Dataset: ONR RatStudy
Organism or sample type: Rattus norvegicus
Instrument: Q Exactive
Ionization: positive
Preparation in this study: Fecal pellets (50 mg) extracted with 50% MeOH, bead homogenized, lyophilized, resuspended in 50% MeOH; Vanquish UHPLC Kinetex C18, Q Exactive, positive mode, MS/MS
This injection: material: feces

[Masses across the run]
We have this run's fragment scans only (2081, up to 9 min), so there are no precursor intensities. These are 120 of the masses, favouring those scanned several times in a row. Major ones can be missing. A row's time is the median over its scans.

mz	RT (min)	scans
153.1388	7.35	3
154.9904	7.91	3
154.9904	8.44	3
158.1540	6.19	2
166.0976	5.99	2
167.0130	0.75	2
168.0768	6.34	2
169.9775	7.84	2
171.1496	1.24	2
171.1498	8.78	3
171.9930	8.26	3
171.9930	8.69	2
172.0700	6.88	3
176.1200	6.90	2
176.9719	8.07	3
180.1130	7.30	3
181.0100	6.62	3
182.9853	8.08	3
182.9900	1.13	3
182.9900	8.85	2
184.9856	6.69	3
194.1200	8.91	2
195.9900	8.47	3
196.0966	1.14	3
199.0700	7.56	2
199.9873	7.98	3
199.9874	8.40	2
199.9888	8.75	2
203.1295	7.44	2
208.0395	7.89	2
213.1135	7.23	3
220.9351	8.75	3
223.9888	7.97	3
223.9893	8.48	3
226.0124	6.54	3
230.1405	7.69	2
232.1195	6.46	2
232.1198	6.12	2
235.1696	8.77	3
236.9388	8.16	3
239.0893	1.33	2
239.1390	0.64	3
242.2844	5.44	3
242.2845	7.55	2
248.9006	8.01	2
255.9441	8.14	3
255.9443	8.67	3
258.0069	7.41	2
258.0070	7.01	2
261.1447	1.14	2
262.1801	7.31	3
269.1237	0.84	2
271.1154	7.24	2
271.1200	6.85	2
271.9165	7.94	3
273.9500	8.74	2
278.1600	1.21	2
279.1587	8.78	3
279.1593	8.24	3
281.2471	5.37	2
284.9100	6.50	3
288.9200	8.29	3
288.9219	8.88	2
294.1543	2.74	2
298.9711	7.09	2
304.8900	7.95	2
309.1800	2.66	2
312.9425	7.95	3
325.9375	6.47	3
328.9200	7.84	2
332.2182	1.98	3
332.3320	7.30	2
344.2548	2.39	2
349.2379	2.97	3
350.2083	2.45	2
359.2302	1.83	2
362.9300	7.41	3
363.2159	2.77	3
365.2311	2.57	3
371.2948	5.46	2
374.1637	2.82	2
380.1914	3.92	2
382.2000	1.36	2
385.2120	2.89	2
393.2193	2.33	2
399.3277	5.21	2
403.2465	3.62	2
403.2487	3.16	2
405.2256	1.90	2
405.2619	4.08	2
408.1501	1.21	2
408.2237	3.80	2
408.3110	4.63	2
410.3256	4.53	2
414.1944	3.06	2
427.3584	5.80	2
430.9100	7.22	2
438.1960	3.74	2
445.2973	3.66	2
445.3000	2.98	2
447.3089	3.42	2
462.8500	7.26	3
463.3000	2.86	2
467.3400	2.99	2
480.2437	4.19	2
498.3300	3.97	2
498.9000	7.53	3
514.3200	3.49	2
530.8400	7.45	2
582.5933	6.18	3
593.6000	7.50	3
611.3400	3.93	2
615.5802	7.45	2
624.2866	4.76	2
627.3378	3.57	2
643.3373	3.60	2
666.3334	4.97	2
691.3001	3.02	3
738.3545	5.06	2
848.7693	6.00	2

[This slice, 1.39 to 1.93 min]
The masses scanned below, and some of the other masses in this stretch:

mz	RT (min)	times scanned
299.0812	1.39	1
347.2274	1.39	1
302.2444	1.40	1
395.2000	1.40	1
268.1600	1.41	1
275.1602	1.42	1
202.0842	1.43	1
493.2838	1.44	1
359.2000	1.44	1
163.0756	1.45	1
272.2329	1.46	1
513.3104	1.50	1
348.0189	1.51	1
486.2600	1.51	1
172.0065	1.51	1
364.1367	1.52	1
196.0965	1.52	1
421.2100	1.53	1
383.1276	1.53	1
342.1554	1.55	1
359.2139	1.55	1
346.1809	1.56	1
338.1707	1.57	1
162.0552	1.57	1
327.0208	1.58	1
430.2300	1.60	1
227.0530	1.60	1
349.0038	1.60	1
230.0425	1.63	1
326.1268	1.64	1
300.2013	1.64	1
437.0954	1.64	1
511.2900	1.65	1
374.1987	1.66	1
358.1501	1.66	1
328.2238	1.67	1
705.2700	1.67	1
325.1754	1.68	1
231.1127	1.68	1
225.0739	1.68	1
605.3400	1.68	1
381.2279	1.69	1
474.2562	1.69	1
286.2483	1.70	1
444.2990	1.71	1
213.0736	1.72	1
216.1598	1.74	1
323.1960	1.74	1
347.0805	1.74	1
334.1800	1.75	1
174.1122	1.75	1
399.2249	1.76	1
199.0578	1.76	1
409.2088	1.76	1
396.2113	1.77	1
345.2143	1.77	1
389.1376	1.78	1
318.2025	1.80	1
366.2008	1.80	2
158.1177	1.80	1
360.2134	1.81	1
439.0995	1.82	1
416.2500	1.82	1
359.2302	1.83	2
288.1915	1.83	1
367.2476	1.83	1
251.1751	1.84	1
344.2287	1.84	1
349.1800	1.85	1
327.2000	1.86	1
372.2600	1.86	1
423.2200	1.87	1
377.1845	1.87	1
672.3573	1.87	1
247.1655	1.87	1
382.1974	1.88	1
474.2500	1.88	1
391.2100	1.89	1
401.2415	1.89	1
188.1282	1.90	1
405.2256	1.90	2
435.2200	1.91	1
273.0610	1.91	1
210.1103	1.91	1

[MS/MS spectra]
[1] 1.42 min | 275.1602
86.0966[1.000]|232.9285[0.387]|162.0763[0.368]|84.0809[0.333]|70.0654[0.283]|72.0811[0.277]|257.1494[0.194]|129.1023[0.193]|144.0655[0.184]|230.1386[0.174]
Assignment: Ion C12H23N2O5+, likely [M+H]+ of C12H22N2O5; structure open. (p = 0.93). Class: Carboxylic acids and derivatives.
Peaks:
  m/z 70.0654 C4H8N+
  m/z 72.0811 C4H10N+
  m/z 84.0809 C5H10N+
  m/z 86.0966 C5H12N+
  m/z 129.1023 C6H13N2O+
  m/z 144.0655 C6H10NO3+
  m/z 162.0763 C6H12NO4+
  m/z 230.1386 C11H20NO4+ (loss of CH3NO)
  m/z 257.1494 C12H21N2O4+ (loss of H2O)

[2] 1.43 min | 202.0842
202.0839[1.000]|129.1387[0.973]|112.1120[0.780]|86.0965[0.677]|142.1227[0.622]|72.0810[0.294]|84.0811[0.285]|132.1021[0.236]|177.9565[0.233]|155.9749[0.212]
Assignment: Ion formula probably C10H13NNaO2+. Another ion of the same compound would help confirm this. Some main peaks are unassigned, so the spectrum may be mixed.

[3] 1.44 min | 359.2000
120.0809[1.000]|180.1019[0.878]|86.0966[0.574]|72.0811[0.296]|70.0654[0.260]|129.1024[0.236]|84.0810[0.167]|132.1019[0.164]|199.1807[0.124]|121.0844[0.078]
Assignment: Possibly a dimer of the ion at 180.1019. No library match. Ranked ion formulas (unconfirmed): C17H31N2O4S+, score 0.19. By mass alone: 120.0809 C8H10N+, 86.0966 C5H12N+, 84.0810 C5H10N+, 72.0811 C4H10N+, 70.0654 C4H8N+.

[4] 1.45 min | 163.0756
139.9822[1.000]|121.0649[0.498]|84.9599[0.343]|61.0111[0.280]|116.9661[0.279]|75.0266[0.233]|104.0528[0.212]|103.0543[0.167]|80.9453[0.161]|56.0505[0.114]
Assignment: Ion formula probably C10H11O2+. Some main peaks are unassigned, so the spectrum may be mixed.

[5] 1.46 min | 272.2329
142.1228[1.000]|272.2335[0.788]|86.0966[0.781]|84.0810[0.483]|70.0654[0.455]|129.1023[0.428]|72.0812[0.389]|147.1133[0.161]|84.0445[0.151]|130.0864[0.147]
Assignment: Ion C14H30N3O2+, likely [M+H]+ of C14H29N3O2; structure open. (p = 0.74).
Peaks:
  m/z 70.0654 C4H8N+
  m/z 72.0812 C4H10N+
  m/z 84.0445 C4H6NO+
  m/z 84.0810 C5H10N+
  m/z 86.0966 C5H12N+
  m/z 129.1023 C6H13N2O+
  m/z 130.0864 C6H12NO2+
  m/z 142.1228 C8H16NO+
  m/z 147.1133 C6H15N2O2+
  m/z 272.2335 precursor

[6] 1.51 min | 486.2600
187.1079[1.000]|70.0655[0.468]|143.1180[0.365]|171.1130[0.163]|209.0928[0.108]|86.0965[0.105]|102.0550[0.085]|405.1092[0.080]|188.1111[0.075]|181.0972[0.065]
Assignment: Ion C21H36N5O8+, likely [M+H]+ of C21H35N5O8; structure open. (p = 0.99).
Peaks:
  m/z 70.0655 C4H8N+
  m/z 86.0965 C5H12N+
  m/z 102.0550 C4H8NO2+
  m/z 143.1180 C7H15N2O+
  m/z 171.1130 C8H15N2O2+
  m/z 181.0972 C9H13N2O2+
  m/z 187.1079 C8H15N2O3+
  m/z 209.0928 C10H13N2O3+

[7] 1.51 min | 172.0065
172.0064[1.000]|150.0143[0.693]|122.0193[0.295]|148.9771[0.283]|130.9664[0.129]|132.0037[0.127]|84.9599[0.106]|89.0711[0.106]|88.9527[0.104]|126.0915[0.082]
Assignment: Ion formula probably C6H6NO3S+. Some main peaks are unassigned, so the spectrum may be mixed.

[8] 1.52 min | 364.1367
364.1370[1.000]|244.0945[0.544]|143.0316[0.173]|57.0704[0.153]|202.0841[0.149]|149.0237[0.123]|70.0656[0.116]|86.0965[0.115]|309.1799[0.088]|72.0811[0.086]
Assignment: Ion formula probably C16H23NNaO7+. (p = 0.57).
Peaks:
  m/z 57.0704 C4H9+
  m/z 70.0656 C4H8N+
  m/z 72.0811 C4H10N+
  m/z 86.0965 C5H12N+
  m/z 143.0316 C4H8NaO4+
  m/z 149.0237 C8H5O3+
  m/z 202.0841 C10H13NNaO2+
  m/z 244.0945 C12H15NNaO3+
  m/z 364.1370 precursor

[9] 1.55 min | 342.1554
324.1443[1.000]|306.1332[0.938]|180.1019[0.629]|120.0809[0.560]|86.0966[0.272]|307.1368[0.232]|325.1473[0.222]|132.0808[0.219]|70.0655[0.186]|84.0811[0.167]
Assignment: Ion C16H24NO7+, likely [M+H]+ of C16H23NO7; structure open. (p = 0.95). Class: Carboxylic acids and derivatives.
Candidates for C16H23NO7 [M+H]+, with the chance of each:
  COC(=O)C(Cc1ccccc1)NCC(=O)C(O)C(O)C(O)CO, p=20%
  COC(=O)C(Cc1ccccc1)NCC1(O)OC(CO)C(O)C1O (in silico), p=6%
  not listed, p=74%
Peaks:
  m/z 70.0655 C4H8N+
  m/z 84.0811 C5H10N+
  m/z 86.0966 C5H12N+
  m/z 120.0809 C8H10N+
  m/z 132.0808 C9H10N+
  m/z 180.1019 C10H14NO2+
  m/z 306.1332 C16H20NO5+ (loss of 2 H2O)
  m/z 324.1443 C16H22NO6+ (loss of H2O)

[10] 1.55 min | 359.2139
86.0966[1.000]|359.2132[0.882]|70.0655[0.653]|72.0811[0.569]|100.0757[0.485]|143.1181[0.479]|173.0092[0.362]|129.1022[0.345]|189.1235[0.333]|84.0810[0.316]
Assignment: Ion formula probably C16H31N4O3S+. (p = 0.64).
Peaks:
  m/z 70.0655 C4H8N+
  m/z 72.0811 C4H10N+
  m/z 84.0810 C5H10N+
  m/z 86.0966 C5H12N+
  m/z 100.0757 C5H10NO+
  m/z 129.1022 C6H13N2O+
  m/z 143.1181 C7H15N2O+
  m/z 189.1235 C8H17N2O3+
  m/z 359.2132 precursor

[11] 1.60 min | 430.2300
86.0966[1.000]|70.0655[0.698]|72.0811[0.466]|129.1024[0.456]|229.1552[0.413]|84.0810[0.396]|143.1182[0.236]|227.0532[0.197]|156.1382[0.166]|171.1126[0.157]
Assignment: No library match. Formula: undetermined. By mass alone: 143.1182 C7H15N2O+, 86.0966 C5H12N+, 84.0810 C5H10N+, 72.0811 C4H10N+, 70.0655 C4H8N+.

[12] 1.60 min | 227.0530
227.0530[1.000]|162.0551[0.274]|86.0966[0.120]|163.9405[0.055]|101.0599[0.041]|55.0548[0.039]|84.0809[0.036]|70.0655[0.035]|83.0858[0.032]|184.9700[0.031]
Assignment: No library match. Formula: undetermined. By mass alone: 55.0548 C4H7+.

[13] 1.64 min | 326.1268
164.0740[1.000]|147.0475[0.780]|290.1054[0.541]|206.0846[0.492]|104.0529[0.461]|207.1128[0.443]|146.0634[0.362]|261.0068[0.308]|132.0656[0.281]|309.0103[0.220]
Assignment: Ion C12H24NO7S+, likely [M+H]+ of C12H23NO7S; structure open. (p = 0.83).
Peaks:
  m/z 104.0529 C4H10NS+
  m/z 132.0656 C5H10NO3+
  m/z 146.0634 C6H12NOS+
  m/z 147.0475 C6H11O2S+
  m/z 164.0740 C6H14NO2S+
  m/z 206.0846 C8H16NO3S+
  m/z 290.1054 C12H20NO5S+ (loss of 2 H2O)

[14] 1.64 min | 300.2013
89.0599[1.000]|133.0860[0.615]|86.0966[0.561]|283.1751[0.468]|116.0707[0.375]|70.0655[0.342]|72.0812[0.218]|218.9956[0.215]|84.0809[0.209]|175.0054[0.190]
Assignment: The ion is C12H30NO7+. (p = 0.99). Class: Organooxygen compounds.
Peaks:
  m/z 89.0599 C4H9O2+
  m/z 133.0860 C6H13O3+
  m/z 283.1751 C12H27O7+ (loss of NH3)

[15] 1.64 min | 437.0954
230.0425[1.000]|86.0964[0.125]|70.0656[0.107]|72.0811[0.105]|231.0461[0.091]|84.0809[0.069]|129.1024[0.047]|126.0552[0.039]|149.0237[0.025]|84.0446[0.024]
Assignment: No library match. Ranked ion formulas (unconfirmed): C15H22N2O11P+, score 0.35. By mass alone: 86.0964 C5H12N+, 84.0809 C5H10N+, 72.0811 C4H10N+, 70.0656 C4H8N+.

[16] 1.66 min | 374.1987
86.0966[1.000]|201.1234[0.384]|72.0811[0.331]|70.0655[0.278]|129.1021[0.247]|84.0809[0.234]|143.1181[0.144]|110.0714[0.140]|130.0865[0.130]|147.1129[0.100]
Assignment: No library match. Formula: undetermined. By mass alone: 147.1129 C6H15N2O2+, 86.0966 C5H12N+, 84.0809 C5H10N+, 72.0811 C4H10N+, 70.0655 C4H8N+.

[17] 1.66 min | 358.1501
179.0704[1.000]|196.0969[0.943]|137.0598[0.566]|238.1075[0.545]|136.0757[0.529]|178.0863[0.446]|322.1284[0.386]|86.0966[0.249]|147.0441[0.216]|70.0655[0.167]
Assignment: Ion formula probably C16H24NO8+. (p = 0.83).
Peaks:
  m/z 70.0655 C4H8N+
  m/z 86.0966 C5H12N+
  m/z 136.0757 C8H10NO+
  m/z 137.0598 C8H9O2+
  m/z 147.0441 C9H7O2+
  m/z 178.0863 C10H12NO2+
  m/z 179.0704 C10H11O3+
  m/z 196.0969 C10H14NO3+
  m/z 238.1075 C12H16NO4+
  m/z 322.1284 C16H20NO6+ (loss of 2 H2O)

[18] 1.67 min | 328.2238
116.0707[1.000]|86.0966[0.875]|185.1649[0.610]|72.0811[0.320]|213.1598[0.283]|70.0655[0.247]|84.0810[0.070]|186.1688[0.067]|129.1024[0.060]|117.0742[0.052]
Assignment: Ion C16H30N3O4+, likely [M+H]+ of C16H29N3O4; structure open. (p = 0.99). Class: Carboxylic acids and derivatives.
Candidates for C16H29N3O4 [M+H]+, with the chance of each:
  Ile-Val-Pro, CCC(C)C(N)C(=O)NC(C(=O)N1CCCC1C(=O)O)C(C)C, p=10%
  Val-Ile-Pro, CCC(C)C(NC(=O)C(N)C(C)C)C(=O)N1CCCC1C(=O)O, p=8%
  Leu-Val-Pro, CC(C)CC(N)C(=O)NC(C(=O)N1CCCC1C(=O)O)C(C)C, p=6%
  Val-Leu-Pro, CC(C)CC(NC(=O)C(N)C(C)C)C(=O)N1CCCC1C(=O)O, p=4%
  not listed, p=72%
Peaks:
  m/z 70.0655 C4H8N+
  m/z 72.0811 C4H10N+
  m/z 84.0810 C5H10N+
  m/z 86.0966 C5H12N+
  m/z 116.0707 C5H10NO2+
  m/z 129.1024 C6H13N2O+
  m/z 185.1649 C10H21N2O+
  m/z 213.1598 C11H21N2O2+

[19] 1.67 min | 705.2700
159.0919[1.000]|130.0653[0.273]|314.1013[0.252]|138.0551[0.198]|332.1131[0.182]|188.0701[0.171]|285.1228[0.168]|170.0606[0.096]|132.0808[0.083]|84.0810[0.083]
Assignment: Ion formula probably C35H41N6O8S+. (p = 0.75).
Peaks:
  m/z 84.0810 C5H10N+
  m/z 130.0653 C9H8N+
  m/z 132.0808 C9H10N+
  m/z 138.0551 C7H8NO2+
  m/z 159.0919 C10H11N2+
  m/z 188.0701 C11H10NO2+

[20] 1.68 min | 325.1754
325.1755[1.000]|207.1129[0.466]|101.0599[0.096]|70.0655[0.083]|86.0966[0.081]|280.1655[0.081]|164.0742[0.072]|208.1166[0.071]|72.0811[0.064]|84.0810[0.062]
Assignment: The ion is C16H25N2O5+. This scan alone may not settle the call. (p = 0.93).
Peaks:
  m/z 70.0655 C4H8N+
  m/z 72.0811 C4H10N+
  m/z 84.0810 C5H10N+
  m/z 86.0966 C5H12N+
  m/z 101.0599 C5H9O2+
  m/z 207.1129 C11H15N2O2+
  m/z 325.1755 precursor

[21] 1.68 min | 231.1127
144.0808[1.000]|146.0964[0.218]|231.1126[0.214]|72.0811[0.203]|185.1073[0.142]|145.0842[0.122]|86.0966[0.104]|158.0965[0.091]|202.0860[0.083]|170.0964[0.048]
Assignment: Ion C13H15N2O2+, likely [M+H]+ of C13H14N2O2; structure open. (p = 0.92).
Peaks:
  m/z 72.0811 C4H10N+
  m/z 144.0808 C10H10N+ (loss of C3H5NO2)
  m/z 146.0964 C10H12N+ (loss of C3H3NO2)
  m/z 158.0965 C11H12N+ (loss of C2H3NO2)
  m/z 170.0964 C12H12N+ (loss of CH3NO2)
  m/z 185.1073 C12H13N2+ (loss of CH2O2)
  m/z 202.0860 C12H12NO2+ (loss of CH3N)
  m/z 231.1126 precursor

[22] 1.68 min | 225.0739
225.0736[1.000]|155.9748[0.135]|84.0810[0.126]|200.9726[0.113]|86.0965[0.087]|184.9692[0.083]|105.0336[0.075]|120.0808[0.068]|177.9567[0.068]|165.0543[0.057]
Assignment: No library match. Formula: undetermined. By mass alone: 120.0808 C8H10N+.

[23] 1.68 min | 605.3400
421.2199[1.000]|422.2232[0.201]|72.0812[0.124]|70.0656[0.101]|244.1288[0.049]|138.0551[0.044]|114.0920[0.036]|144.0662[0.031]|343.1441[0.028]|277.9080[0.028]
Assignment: Ion formula probably C27H49N4O11+. The call may need more than this one scan. (p = 0.52).
Peaks:
  m/z 70.0656 C4H8N+
  m/z 72.0812 C4H10N+
  m/z 138.0551 C7H8NO2+
  m/z 244.1288 C10H18N3O4+
  m/z 421.2199 C18H33N2O9+

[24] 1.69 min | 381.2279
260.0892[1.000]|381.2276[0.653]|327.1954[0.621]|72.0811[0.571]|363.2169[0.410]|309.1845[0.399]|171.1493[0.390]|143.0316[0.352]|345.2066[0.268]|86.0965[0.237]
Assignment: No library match. Formula: undetermined. Losses from the precursor: H2O to 363.2169, 2 H2O to 345.2066, 3 H2O to 327.1954. By mass alone: 86.0965 C5H12N+, 72.0811 C4H10N+.

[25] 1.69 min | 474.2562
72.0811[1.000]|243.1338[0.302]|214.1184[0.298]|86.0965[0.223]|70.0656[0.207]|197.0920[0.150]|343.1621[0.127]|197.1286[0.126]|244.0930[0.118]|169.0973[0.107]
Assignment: Ion formula probably C20H36N5O8+. (p = 0.51).
Peaks:
  m/z 70.0656 C4H8N+
  m/z 72.0811 C4H10N+
  m/z 86.0965 C5H12N+
  m/z 169.0973 C8H13N2O2+
  m/z 197.0920 C9H13N2O3+
  m/z 197.1286 C10H17N2O2+
  m/z 214.1184 C9H16N3O3+
  m/z 243.1338 C11H19N2O4+
  m/z 244.0930 C9H14N3O5+
  m/z 343.1621 C14H23N4O6+

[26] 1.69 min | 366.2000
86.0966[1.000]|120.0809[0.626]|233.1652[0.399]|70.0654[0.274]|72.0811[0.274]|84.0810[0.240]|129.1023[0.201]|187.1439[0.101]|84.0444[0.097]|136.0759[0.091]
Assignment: Tentatively Ser-Leu-Phe, CC(C)CC(NC(=O)C(N)CO)C(=O)NC(Cc1ccccc1)C(=O)O or a related isomer (C18H27N3O5, [M+H]+). (p = 0.52). Class: Polypeptides.
Peaks:
  m/z 70.0654 C4H8N+
  m/z 72.0811 C4H10N+
  m/z 84.0444 C4H6NO+
  m/z 84.0810 C5H10N+
  m/z 86.0966 C5H12N+
  m/z 120.0809 C8H10N+
  m/z 129.1023 C6H13N2O+
  m/z 136.0759 C8H10NO+
  m/z 187.1439 C9H19N2O2+
  m/z 233.1652 C14H21N2O+

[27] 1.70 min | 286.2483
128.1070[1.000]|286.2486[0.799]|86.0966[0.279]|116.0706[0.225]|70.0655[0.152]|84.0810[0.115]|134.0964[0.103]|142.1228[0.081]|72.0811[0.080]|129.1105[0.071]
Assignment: Ion C15H32N3O2+, likely [M+H]+ of C15H31N3O2; structure open. This scan alone may not settle the call. (p = 0.78).
Candidates for C15H31N3O2 [M+H]+, with the chance of each:
  CCCC(=O)NCCCCNCCCNC(=O)CCC (in silico), p=8%
  CC(C)C(=O)NCCCCNCCCNC(=O)C(C)C (in silico), p=5%
  not listed, p=87%
Peaks:
  m/z 70.0655 C4H8N+
  m/z 72.0811 C4H10N+
  m/z 84.0810 C5H10N+
  m/z 86.0966 C5H12N+
  m/z 116.0706 C5H10NO2+
  m/z 128.1070 C7H14NO+
  m/z 134.0964 C9H12N+
  m/z 142.1228 C8H16NO+
  m/z 286.2486 precursor

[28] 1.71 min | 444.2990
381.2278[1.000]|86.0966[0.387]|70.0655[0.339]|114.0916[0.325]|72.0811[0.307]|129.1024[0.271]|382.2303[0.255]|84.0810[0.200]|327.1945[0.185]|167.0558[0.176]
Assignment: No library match. Formula: undetermined. By mass alone: 86.0966 C5H12N+, 84.0810 C5H10N+, 72.0811 C4H10N+, 70.0655 C4H8N+.

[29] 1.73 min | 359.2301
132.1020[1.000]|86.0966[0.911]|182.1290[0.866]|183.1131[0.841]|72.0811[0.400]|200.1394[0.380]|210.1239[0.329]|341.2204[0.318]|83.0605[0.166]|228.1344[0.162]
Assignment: Ion C16H31N4O5+, likely [M+H]+ of C16H30N4O5; structure open. (p = 0.97).
Candidates for C16H30N4O5 [M+H]+, with the chance of each:
  Gln-Val-Leu, CC(C)CC(NC(=O)C(NC(=O)C(N)CCC(N)=O)C(C)C)C(=O)O, p=16%
  not listed, p=84%
Peaks:
  m/z 72.0811 C4H10N+
  m/z 83.0605 C4H7N2+
  m/z 86.0966 C5H12N+
  m/z 132.1020 C6H14NO2+
  m/z 182.1290 C9H16N3O+
  m/z 183.1131 C9H15N2O2+
  m/z 200.1394 C9H18N3O2+
  m/z 210.1239 C10H16N3O2+
  m/z 228.1344 C10H18N3O3+
  m/z 341.2204 C16H29N4O4+ (loss of H2O)

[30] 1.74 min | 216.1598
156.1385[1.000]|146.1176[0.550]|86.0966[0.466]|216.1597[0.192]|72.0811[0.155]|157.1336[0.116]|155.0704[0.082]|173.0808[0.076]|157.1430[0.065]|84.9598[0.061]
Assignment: Ion C11H22NO3+, likely [M+H]+ of C11H21NO3; structure open. (p = 0.94). Class: Carboxylic acids and derivatives.
Peaks:
  m/z 72.0811 C4H10N+
  m/z 86.0966 C5H12N+
  m/z 146.1176 C7H16NO2+ (loss of C4H6O)
  m/z 156.1385 C9H18NO+ (loss of C2H4O2)
  m/z 216.1597 precursor

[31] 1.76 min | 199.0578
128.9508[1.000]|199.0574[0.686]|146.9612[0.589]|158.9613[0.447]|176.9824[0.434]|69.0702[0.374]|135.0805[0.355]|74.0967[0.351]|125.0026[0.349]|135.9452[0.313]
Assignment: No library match. Formula: undetermined. By mass alone: 69.0702 C5H9+.

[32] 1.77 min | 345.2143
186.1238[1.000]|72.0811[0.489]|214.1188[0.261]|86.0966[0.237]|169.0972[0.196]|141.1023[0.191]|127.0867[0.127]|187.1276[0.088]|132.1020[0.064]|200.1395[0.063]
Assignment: Ion C15H29N4O5+, likely [M+H]+ of C15H28N4O5; structure open. (p = 0.98).
Candidates for C15H28N4O5 [M+H]+, with the chance of each:
  Asn-Val-Ile, CCC(C)C(NC(=O)C(NC(=O)C(N)CC(N)=O)C(C)C)C(=O)O, p=11%
  Asn-Val-Leu, CC(C)CC(NC(=O)C(NC(=O)C(N)CC(N)=O)C(C)C)C(=O)O, p=5%
  not listed, p=84%
Peaks:
  m/z 72.0811 C4H10N+
  m/z 86.0966 C5H12N+
  m/z 127.0867 C6H11N2O+
  m/z 132.1020 C6H14NO2+
  m/z 141.1023 C7H13N2O+
  m/z 169.0972 C8H13N2O2+
  m/z 186.1238 C8H16N3O2+
  m/z 200.1395 C9H18N3O2+
  m/z 214.1188 C9H16N3O3+

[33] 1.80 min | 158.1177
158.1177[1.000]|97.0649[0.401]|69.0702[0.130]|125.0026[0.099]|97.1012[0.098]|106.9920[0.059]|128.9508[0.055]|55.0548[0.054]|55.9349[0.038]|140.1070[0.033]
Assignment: The ion is C8H16NO2+. (p = 1.00).
Peaks:
  m/z 55.0548 C4H7+
  m/z 69.0702 C5H9+ (loss of C3H7NO2)
  m/z 97.0649 C6H9O+ (loss of C2H7NO)
  m/z 97.1012 C7H13+ (loss of CH3NO2)
  m/z 140.1070 C8H14NO+ (loss of H2O)
  m/z 158.1177 precursor

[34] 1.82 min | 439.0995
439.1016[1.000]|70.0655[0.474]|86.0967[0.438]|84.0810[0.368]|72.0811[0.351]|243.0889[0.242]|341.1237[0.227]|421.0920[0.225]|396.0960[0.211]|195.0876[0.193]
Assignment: Ion C17H20N4O8P+, likely [M+H]+ of C17H19N4O8P; structure open. (p = 0.92). Class: Pteridines and derivatives.
Candidates for C17H19N4O8P [M+H]+, with the chance of each:
  Cc1cc2nc3c(O)nc(=O)nc-3n(CC(O)C(O)C3COP(=O)(O)O3)c2cc1C, p=14%
  Cc1cc2nc3c(=O)[nH]c(=O)nc-3n(CC(O)C3OP(=O)(O)OCC3O)c2cc1C (in silico), p=3%
  not listed, p=83%
Peaks:
  m/z 70.0655 C4H8N+
  m/z 72.0811 C4H10N+
  m/z 84.0810 C5H10N+
  m/z 86.0967 C5H12N+
  m/z 341.1237 C17H17N4O4+ (loss of H3PO4)
  m/z 396.0960 C16H19N3O7P+ (loss of HNCO)
  m/z 421.0920 C17H18N4O7P+ (loss of H2O)
  m/z 439.1016 precursor

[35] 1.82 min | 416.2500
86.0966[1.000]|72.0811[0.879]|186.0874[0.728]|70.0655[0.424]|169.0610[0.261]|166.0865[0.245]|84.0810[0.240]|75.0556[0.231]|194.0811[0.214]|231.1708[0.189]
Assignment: Ion C18H34N5O6+, likely [M+H]+ of C18H33N5O6; structure open. (p = 0.97).
Peaks:
  m/z 70.0655 C4H8N+
  m/z 72.0811 C4H10N+
  m/z 75.0556 C2H7N2O+
  m/z 84.0810 C5H10N+
  m/z 86.0966 C5H12N+
  m/z 166.0865 C9H12NO2+
  m/z 169.0610 C7H9N2O3+
  m/z 186.0874 C7H12N3O3+
  m/z 194.0811 C10H12NO3+
  m/z 231.1708 C11H23N2O3+

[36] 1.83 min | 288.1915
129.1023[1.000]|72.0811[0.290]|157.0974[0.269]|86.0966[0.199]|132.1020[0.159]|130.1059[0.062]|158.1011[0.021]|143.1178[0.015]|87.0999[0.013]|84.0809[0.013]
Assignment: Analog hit: ValylIsoleucine | CCC(C)C(NC(=O)C(N)C(C)C)C(=O)O | [M+H]+ | delta +57.0215 | +C2H3NO. (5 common, 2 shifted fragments) Ion C13H26N3O4+, neutral C13H25N3O4. The scaffold is a hypothesis.
Peaks:
  m/z 72.0811 C4H10N+
  m/z 84.0809 C5H10N+
  m/z 86.0966 C5H12N+
  m/z 129.1023 C6H13N2O+
  m/z 132.1020 C6H14NO2+
  m/z 143.1178 C7H15N2O+

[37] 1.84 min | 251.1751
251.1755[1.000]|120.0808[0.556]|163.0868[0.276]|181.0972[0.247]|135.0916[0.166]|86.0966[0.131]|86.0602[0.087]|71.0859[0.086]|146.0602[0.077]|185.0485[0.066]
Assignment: The ion is C14H23N2O2+. This scan alone may not settle the call. (p = 0.96).
Peaks:
  m/z 71.0859 C5H11+
  m/z 86.0602 C4H8NO+
  m/z 86.0966 C5H12N+
  m/z 120.0808 C8H10N+
  m/z 135.0916 C8H11N2+
  m/z 163.0868 C9H11N2O+ (loss of C5H12O)
  m/z 181.0972 C9H13N2O2+ (loss of C5H10)
  m/z 251.1755 precursor

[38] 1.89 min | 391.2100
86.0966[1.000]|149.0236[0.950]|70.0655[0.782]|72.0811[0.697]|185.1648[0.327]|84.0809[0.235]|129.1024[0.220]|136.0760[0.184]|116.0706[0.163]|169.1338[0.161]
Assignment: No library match. Formula: undetermined. By mass alone: 116.0706 C5H10NO2+, 86.0966 C5H12N+, 84.0809 C5H10N+, 72.0811 C4H10N+, 70.0655 C4H8N+.

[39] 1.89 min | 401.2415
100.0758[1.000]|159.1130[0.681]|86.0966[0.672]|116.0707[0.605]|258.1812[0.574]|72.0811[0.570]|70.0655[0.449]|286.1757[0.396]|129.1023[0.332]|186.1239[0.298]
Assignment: Ion C18H33N4O6+, likely [M+H]+ of C18H32N4O6; structure open. (p = 0.96). Class: Carboxylic acids and derivatives.
Peaks:
  m/z 70.0655 C4H8N+
  m/z 72.0811 C4H10N+
  m/z 86.0966 C5H12N+
  m/z 100.0758 C5H10NO+
  m/z 116.0707 C5H10NO2+
  m/z 129.1023 C6H13N2O+
  m/z 159.1130 C7H15N2O2+
  m/z 186.1239 C8H16N3O2+
  m/z 258.1812 C12H24N3O3+
  m/z 286.1757 C13H24N3O4+

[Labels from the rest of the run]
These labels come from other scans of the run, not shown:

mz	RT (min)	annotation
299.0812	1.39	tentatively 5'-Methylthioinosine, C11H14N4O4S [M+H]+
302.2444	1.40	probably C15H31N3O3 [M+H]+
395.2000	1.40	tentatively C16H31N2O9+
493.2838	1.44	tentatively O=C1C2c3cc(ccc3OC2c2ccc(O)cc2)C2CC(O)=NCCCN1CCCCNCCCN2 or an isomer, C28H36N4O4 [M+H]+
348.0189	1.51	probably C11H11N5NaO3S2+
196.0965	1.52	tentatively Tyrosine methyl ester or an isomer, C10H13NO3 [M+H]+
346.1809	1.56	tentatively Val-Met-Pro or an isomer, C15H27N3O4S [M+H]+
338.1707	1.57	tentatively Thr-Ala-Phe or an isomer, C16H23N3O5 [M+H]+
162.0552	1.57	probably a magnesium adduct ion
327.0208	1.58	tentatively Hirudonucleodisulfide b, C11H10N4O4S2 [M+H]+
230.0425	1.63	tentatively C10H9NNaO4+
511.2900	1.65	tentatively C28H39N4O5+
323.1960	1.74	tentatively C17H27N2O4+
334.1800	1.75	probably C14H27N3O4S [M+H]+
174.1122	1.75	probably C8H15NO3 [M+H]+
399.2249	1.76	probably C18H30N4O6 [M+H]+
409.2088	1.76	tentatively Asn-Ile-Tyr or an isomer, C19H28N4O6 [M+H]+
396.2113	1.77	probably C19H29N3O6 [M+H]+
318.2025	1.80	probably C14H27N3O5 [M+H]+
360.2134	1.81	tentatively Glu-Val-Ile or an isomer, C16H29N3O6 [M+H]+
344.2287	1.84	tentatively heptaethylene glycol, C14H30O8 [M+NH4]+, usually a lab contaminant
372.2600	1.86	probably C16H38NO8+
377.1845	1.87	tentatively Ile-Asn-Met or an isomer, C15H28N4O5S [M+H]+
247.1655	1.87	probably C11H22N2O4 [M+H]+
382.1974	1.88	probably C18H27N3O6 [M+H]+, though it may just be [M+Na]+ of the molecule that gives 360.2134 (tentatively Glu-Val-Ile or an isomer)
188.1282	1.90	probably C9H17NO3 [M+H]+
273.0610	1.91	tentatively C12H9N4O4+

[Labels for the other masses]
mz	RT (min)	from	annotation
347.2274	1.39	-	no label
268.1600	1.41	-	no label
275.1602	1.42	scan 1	probably C12H22N2O5 [M+H]+
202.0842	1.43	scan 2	tentatively C10H13NNaO2+ (the spectrum may be mixed)
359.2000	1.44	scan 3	no label
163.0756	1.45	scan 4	tentatively C10H11O2+ (the spectrum may be mixed)
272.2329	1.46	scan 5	probably C14H29N3O2 [M+H]+
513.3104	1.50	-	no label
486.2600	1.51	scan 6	probably C21H35N5O8 [M+H]+
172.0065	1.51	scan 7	tentatively C6H6NO3S+ (the spectrum may be mixed)
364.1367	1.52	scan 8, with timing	probably [M+Na]+ of the molecule that gives 342.1554 (C16H23NO7)
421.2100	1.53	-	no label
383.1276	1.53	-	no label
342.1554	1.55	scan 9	probably C16H23NO7 [M+H]+
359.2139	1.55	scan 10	tentatively C16H31N4O3S+
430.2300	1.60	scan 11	no label
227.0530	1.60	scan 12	no label
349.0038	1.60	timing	probably [M+Na]+ of the molecule that gives 327.0208 (tentatively Hirudonucleodisulfide b)
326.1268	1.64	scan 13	probably C12H23NO7S [M+H]+
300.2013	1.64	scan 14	C12H30NO7+
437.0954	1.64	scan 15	no label
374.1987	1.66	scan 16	no label
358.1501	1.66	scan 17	tentatively C16H24NO8+
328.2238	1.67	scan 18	probably C16H29N3O4 [M+H]+
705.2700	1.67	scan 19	tentatively C35H41N6O8S+
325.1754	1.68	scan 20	probably C16H25N2O5+
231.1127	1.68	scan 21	probably C13H14N2O2 [M+H]+
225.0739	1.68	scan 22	no label
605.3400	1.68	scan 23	tentatively C27H49N4O11+
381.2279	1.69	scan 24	no label
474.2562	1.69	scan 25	tentatively C20H36N5O8+
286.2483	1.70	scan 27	probably C15H31N3O2 [M+H]+
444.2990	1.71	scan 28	no label
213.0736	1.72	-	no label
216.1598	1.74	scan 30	probably C11H21NO3 [M+H]+
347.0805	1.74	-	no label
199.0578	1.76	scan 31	no label
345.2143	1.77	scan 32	probably C15H28N4O5 [M+H]+
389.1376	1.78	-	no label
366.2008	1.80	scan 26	tentatively Ser-Leu-Phe or an isomer, C18H27N3O5 [M+H]+
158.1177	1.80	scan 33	C8H16NO2+
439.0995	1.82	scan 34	probably C17H19N4O8P [M+H]+
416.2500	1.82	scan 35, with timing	probably [M+NH4]+ of the molecule that gives 399.2249 (C18H30N4O6)
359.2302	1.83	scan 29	probably C16H30N4O5 [M+H]+
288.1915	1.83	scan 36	probably C13H25N3O4 [M+H]+
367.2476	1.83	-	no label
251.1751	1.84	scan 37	probably C14H23N2O2+
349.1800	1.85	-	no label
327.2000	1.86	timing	probably [M+H]+ of the molecule that gives 344.2287 (tentatively heptaethylene glycol), usually a lab contaminant
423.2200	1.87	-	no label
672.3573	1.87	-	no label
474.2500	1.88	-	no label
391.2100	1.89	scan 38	no label
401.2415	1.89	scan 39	probably C18H32N4O6 [M+H]+
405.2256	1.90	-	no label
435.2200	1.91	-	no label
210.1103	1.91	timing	probably [M+Na]+ of the molecule that gives 188.1282 (C9H17NO3)

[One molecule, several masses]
- At 1.55 min, 2 masses probably come from one molecule, C16H23NO7: 342.1554 [M+H]+ and 364.1367 [M+Na]+.
- At 1.58 min, 2 masses probably come from one molecule, tentatively Hirudonucleodisulfide b (C11H10N4O4S2): 327.0208 [M+H]+ and 349.0038 [M+Na]+.
- At 1.76 min, 2 masses probably come from one molecule, C18H30N4O6: 399.2249 [M+H]+ and 416.2500 [M+NH4]+.
- At 1.84 min, 2 masses probably come from one molecule, tentatively heptaethylene glycol (C14H30O8), usually a lab contaminant: 344.2287 [M+NH4]+ and 327.2000 [M+H]+.
- At 1.90 min, 2 masses probably come from one molecule, C9H17NO3: 188.1282 [M+H]+ and 210.1103 [M+Na]+.